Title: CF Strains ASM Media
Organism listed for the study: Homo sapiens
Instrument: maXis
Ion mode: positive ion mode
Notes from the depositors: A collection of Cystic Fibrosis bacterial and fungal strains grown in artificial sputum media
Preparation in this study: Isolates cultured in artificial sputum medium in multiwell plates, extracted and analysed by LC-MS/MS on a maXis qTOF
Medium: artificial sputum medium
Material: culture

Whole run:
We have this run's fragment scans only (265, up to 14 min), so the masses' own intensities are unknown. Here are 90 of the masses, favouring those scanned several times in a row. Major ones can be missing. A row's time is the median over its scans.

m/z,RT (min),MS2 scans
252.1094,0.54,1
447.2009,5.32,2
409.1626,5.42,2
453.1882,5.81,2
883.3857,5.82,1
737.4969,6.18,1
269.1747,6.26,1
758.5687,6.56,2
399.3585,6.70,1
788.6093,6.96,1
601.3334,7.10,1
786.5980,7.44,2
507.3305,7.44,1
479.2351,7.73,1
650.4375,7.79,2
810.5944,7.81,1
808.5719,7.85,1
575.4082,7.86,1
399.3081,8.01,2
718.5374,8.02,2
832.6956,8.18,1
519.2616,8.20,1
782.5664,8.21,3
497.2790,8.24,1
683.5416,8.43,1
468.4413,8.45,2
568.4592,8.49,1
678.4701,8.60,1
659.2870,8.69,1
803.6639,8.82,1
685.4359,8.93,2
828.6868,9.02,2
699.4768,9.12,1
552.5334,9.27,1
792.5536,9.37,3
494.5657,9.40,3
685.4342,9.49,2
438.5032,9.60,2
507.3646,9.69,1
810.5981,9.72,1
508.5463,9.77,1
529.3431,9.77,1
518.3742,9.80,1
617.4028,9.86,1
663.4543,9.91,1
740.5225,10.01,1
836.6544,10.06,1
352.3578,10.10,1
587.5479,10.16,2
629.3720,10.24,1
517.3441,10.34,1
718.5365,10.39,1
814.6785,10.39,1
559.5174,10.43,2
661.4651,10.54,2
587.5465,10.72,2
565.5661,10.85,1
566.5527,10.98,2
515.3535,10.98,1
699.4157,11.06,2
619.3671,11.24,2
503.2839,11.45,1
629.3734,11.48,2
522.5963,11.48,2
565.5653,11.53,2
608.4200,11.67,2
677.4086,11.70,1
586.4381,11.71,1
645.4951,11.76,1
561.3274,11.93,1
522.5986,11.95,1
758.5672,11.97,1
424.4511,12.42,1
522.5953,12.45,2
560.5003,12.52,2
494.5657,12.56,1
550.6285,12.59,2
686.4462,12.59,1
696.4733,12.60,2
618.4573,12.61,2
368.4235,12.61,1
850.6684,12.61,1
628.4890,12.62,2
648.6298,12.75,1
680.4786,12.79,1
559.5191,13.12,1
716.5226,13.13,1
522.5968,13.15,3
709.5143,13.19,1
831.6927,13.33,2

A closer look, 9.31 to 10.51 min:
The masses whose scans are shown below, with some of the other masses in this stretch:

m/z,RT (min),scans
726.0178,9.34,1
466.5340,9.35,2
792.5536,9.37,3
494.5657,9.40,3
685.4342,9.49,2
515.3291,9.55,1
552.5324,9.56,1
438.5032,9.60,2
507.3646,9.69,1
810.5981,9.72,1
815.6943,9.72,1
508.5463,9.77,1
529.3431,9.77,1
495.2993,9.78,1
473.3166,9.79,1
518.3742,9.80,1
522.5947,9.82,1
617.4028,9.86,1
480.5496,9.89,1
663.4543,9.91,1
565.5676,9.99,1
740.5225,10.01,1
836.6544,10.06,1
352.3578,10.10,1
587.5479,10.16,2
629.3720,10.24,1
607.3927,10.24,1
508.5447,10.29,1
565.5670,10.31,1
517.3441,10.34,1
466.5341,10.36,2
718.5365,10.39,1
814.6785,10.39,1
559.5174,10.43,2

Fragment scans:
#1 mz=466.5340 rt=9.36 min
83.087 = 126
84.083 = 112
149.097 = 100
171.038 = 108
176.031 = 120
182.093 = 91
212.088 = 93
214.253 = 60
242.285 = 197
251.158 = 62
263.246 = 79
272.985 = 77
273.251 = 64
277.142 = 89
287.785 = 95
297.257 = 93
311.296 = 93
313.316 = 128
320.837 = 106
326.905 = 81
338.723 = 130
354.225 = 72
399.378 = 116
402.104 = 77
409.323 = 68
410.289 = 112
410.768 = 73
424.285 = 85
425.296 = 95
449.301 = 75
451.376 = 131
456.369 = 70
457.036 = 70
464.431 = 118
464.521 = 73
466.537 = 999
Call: Tentative composition C32H68N+.

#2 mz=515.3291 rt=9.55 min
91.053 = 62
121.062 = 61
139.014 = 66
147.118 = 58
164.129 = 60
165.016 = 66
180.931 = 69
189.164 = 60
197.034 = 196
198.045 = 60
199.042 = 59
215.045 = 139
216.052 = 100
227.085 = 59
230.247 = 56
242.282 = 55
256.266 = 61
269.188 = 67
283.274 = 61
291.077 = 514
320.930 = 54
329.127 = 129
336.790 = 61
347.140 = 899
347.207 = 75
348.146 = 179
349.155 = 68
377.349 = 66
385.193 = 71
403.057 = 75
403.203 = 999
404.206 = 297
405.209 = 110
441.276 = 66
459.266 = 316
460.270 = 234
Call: Ion C31H48O4P+, likely [M+H]+ of C31H47O4P; structure open.
Annotated peaks: m/z 91.053 C7H7+ | m/z 189.164 C14H21+ | m/z 215.045 C9H12O4P+ | m/z 291.077 C15H16O4P+ | m/z 347.140 C19H24O4P+ | m/z 349.155 C19H26O4P+ | m/z 385.193 C23H30O3P+ | m/z 403.203 C23H32O4P+ | m/z 459.266 C27H40O4P+ (loss of C4H8)
Candidates for C31H47O4P [M+H]+, with the chance of each: CC(=O)CP(=O)(Oc1ccc(C(C)(C)C)cc1C(C)(C)C)Oc1ccc(C(C)(C)C)cc1C(C)(C)C (in silico) 6% | CC(C)(C)c1cc2c(c(C(C)(C)C)c1)OP(=O)(O)Oc1c(cc(C(C)(C)C)cc1C(C)(C)C)CCC2 6% | other 88%

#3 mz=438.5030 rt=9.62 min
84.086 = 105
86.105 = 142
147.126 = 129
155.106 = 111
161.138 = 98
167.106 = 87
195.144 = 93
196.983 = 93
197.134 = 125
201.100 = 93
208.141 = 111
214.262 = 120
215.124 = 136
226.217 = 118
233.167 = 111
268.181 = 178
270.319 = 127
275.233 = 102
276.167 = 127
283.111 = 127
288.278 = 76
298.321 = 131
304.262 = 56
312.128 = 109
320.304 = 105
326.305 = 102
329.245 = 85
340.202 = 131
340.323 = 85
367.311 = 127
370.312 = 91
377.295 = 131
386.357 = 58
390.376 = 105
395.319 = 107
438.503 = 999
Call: Tentative composition C30H64N+. This scan alone may not settle the call. Some main peaks are unassigned, so the spectrum may be mixed.

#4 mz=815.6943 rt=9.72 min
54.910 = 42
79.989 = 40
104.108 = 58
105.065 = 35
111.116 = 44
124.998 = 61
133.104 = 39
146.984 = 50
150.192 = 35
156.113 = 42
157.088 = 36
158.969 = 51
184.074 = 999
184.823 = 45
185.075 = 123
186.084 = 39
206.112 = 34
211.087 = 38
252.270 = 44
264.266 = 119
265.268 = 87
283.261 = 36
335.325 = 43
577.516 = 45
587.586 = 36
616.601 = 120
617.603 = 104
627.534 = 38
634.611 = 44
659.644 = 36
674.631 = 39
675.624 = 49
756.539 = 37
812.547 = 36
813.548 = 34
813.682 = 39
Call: Probably SM 42:1;O2, C47H95N2O6P, as [M+H]+.
Annotated peaks: m/z 104.108 C5H14NO+ | m/z 111.116 C8H15+ | m/z 124.998 C4HN2O3+ | m/z 146.984 C4H4O4P+ | m/z 184.074 C5H15NO4P+ | m/z 252.270 C17H34N+ | m/z 616.601 C41H78NO2+ | m/z 634.611 C41H80NO3+

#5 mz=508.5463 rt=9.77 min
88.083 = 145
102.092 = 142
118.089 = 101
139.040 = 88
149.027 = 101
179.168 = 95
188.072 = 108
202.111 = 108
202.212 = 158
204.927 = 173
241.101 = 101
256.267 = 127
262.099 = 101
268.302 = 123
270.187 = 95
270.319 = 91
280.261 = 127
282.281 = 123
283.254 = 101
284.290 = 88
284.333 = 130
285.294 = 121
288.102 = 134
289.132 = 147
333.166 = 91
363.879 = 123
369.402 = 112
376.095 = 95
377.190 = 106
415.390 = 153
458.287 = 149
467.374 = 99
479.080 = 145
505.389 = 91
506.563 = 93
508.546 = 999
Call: Tentative composition C34H70NO+. This scan alone may not settle the call. Some main peaks are unassigned, so the spectrum may be mixed.

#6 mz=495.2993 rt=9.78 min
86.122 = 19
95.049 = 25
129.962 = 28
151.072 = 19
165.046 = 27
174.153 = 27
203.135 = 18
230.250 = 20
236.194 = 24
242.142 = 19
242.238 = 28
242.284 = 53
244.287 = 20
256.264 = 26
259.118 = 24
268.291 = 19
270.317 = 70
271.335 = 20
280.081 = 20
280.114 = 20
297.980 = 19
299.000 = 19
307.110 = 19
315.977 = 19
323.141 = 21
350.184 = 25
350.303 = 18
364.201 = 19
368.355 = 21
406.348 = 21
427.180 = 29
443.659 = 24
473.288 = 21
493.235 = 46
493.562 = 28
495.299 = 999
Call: The ion is C29H45NaO3P+. Another ion of the same compound would help confirm this.

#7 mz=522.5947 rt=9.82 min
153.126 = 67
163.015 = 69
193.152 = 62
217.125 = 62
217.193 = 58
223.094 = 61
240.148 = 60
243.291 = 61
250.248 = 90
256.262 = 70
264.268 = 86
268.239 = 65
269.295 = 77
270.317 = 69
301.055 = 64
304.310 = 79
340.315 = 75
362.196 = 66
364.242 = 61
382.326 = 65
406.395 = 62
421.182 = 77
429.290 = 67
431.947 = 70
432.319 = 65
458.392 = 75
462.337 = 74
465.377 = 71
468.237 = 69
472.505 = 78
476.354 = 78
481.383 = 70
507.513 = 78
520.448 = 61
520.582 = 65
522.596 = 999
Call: Tentative composition C36H76N+. This scan alone may not settle the call.

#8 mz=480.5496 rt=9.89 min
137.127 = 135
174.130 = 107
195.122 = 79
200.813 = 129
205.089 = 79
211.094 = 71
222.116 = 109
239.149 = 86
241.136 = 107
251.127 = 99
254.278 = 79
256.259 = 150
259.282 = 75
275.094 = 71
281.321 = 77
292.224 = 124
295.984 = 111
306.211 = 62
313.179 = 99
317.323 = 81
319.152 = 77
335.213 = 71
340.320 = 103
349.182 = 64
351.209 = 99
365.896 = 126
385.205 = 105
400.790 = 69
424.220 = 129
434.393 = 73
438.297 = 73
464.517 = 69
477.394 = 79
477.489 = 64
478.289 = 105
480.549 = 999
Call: Tentative composition C33H70N+. This scan alone may not settle the call. Some main peaks are unassigned, so the spectrum may be mixed.

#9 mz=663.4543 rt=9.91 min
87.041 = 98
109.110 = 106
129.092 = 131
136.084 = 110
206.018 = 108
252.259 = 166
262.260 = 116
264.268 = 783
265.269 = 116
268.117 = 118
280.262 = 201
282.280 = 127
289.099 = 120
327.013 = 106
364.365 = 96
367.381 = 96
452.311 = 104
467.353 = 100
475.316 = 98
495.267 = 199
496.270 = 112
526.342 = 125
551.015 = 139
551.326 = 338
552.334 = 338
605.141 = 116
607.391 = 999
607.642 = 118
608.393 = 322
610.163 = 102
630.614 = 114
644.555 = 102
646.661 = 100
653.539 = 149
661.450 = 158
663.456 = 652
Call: [M+H]+ of C42H63O4P; a weak lead is Tris(2,4-di-tert-butylphenyl)phosphate, CC(C)(C)c1ccc(OP(=O)(Oc2ccc(C(C)(C)C)cc2C(C)(C)C)Oc2ccc(C(C)(C)C)cc2C(C)(C)C)c(C(C)(C)C)c1 or something close to it.

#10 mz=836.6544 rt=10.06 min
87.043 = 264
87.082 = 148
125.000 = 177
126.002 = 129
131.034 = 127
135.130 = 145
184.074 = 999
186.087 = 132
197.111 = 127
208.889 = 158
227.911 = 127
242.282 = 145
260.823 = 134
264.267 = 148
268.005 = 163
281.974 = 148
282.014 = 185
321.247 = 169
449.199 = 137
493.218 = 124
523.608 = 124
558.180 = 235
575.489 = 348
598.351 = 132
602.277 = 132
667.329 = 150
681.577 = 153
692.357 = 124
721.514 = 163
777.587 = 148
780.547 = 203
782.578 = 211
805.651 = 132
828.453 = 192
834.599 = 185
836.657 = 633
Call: Tentative composition C49H91NO7P+.

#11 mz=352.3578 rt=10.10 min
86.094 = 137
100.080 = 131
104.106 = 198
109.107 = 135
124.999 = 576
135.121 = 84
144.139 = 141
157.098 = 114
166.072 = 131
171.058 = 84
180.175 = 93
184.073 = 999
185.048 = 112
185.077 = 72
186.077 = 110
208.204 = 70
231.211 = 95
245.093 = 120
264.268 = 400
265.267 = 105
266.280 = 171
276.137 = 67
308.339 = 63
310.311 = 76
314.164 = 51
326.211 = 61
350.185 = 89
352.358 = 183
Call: By mass alone: 144.139 C8H18NO+, 104.106 C5H14NO+. Possible markers: 104.106 (choline).

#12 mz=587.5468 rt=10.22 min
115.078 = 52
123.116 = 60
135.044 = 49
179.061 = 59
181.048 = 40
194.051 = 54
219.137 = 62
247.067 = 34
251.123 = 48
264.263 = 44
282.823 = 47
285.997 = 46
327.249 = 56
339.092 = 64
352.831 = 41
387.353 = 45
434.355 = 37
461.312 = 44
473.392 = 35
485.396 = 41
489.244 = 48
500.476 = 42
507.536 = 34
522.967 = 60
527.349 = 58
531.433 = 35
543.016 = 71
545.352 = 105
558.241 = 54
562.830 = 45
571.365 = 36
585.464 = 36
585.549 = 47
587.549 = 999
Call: Tentative composition C36H72N2NaO2+. Another ion of the same compound would help confirm this.

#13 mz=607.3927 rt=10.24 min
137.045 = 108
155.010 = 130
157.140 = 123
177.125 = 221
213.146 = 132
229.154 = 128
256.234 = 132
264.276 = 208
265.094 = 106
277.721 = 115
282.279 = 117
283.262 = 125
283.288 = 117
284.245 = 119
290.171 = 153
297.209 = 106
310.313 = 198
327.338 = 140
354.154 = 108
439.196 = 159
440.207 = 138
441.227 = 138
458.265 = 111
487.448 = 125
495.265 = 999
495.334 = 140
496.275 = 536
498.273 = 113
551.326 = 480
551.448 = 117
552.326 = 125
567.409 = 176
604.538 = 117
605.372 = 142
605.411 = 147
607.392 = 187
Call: Mass differences fit C4H8 to 551.326, C12H20O10 to 283.288.

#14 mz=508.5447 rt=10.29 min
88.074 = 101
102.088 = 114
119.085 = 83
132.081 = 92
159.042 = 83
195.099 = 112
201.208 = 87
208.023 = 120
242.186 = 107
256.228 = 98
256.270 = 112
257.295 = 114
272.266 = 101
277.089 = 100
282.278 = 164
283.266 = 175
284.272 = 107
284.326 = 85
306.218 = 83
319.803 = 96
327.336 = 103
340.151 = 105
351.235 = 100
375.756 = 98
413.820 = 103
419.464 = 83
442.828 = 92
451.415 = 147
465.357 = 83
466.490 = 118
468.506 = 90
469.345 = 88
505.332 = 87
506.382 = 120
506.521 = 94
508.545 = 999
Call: Tentative composition C34H70NO+. This scan alone may not settle the call. Some main peaks are unassigned, so the spectrum may be mixed.

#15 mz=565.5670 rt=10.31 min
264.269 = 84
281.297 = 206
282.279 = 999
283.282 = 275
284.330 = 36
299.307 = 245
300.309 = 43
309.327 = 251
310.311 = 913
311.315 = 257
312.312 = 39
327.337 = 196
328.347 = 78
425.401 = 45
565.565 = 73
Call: Likely N-[2-(hexadecanoylamino)ethyl]octadecanamide, CCCCCCCCCCCCCCCCCC(=O)NCCNC(=O)CCCCCCCCCCCCCCC or a close isomer (C36H72N2O2, [M+H]+).
Annotated peaks: m/z 264.269 C18H34N+ | m/z 281.297 C18H37N2+ | m/z 282.279 C18H36NO+ | m/z 299.307 C18H39N2O+ | m/z 309.327 C20H41N2+ | m/z 310.311 C20H40NO+ | m/z 327.337 C20H43N2O+ | m/z 565.565 C36H73N2O2+ precursor

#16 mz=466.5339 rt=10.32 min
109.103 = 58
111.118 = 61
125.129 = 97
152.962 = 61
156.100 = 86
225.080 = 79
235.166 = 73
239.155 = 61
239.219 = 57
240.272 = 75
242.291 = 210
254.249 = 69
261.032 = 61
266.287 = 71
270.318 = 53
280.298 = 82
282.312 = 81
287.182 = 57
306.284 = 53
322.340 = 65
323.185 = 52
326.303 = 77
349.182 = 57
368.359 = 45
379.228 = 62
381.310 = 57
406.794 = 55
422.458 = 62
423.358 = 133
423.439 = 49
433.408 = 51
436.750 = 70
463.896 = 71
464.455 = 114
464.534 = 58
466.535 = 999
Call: Tentative composition C32H68N+. This scan alone may not settle the call.

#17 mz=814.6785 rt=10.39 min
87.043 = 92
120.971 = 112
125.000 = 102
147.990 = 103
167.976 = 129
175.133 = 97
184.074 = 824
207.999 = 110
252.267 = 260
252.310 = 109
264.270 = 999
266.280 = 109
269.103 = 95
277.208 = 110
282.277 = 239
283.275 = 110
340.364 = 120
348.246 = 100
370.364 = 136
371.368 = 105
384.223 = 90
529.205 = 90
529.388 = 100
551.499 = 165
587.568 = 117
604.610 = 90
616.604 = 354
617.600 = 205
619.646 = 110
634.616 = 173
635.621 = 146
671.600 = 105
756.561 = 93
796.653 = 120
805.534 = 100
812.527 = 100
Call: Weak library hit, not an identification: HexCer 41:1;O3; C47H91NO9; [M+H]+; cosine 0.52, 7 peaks. Mass differences fit C6H12O6 to 634.616. By mass alone: 87.043 C4H7O2+.

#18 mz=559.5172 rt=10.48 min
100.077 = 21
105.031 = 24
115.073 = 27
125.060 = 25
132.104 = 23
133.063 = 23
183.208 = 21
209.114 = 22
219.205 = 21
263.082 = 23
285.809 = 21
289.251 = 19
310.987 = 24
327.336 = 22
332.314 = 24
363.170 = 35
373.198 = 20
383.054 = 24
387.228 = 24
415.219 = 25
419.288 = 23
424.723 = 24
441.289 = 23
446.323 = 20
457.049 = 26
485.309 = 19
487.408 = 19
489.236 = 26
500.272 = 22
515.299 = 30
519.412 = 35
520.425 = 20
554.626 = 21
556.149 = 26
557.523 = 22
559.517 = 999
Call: Tentative composition C34H68N2NaO2+. Another ion of the same compound would help confirm this.

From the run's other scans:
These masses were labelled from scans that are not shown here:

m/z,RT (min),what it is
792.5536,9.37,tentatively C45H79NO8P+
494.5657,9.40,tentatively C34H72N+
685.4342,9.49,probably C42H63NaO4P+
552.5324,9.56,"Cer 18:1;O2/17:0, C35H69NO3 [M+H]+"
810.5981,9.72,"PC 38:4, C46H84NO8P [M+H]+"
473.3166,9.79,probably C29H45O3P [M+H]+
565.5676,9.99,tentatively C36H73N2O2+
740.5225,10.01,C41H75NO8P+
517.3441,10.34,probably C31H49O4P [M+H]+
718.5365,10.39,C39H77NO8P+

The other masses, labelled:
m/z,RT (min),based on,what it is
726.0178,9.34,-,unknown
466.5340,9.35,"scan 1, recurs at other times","tentatively C32H68N+ (perhaps background, or a peak's tail)"
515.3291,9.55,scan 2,probably C31H47O4P [M+H]+
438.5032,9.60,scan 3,tentatively C30H64N+ (the spectrum may be mixed)
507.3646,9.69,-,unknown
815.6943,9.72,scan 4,"likely SM 42:1;O2, C47H95N2O6P [M+H]+"
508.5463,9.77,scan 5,tentatively C34H70NO+ (the spectrum may be mixed)
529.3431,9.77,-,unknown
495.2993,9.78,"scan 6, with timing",probably [M+Na]+ of the molecule that gives 473.3166 (C29H45O3P)
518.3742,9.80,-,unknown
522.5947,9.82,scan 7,tentatively C36H76N+
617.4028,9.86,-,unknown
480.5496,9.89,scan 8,tentatively C33H70N+ (the spectrum may be mixed)
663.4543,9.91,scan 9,"tentatively Tris(2,4-di-tert-butylphenyl)phosphate or an isomer, C42H63O4P [M+H]+, usually a lab contaminant"
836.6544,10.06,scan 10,tentatively C49H91NO7P+
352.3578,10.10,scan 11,unknown
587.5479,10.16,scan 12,tentatively C36H72N2NaO2+
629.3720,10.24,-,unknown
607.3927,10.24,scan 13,unknown
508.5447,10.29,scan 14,tentatively C34H70NO+ (the spectrum may be mixed)
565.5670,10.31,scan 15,"likely N-[2-(hexadecanoylamino)ethyl]octadecanamide or an isomer, C36H72N2O2 [M+H]+, usually a lab contaminant"
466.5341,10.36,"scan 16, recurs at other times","tentatively C32H68N+ (perhaps background, or a peak's tail)"
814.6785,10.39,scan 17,unknown
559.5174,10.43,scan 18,tentatively C34H68N2NaO2+

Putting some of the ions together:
- At 9.79 min, 2 masses probably come from one molecule, C29H45O3P: 473.3166 [M+H]+ and 495.2993 [M+Na]+.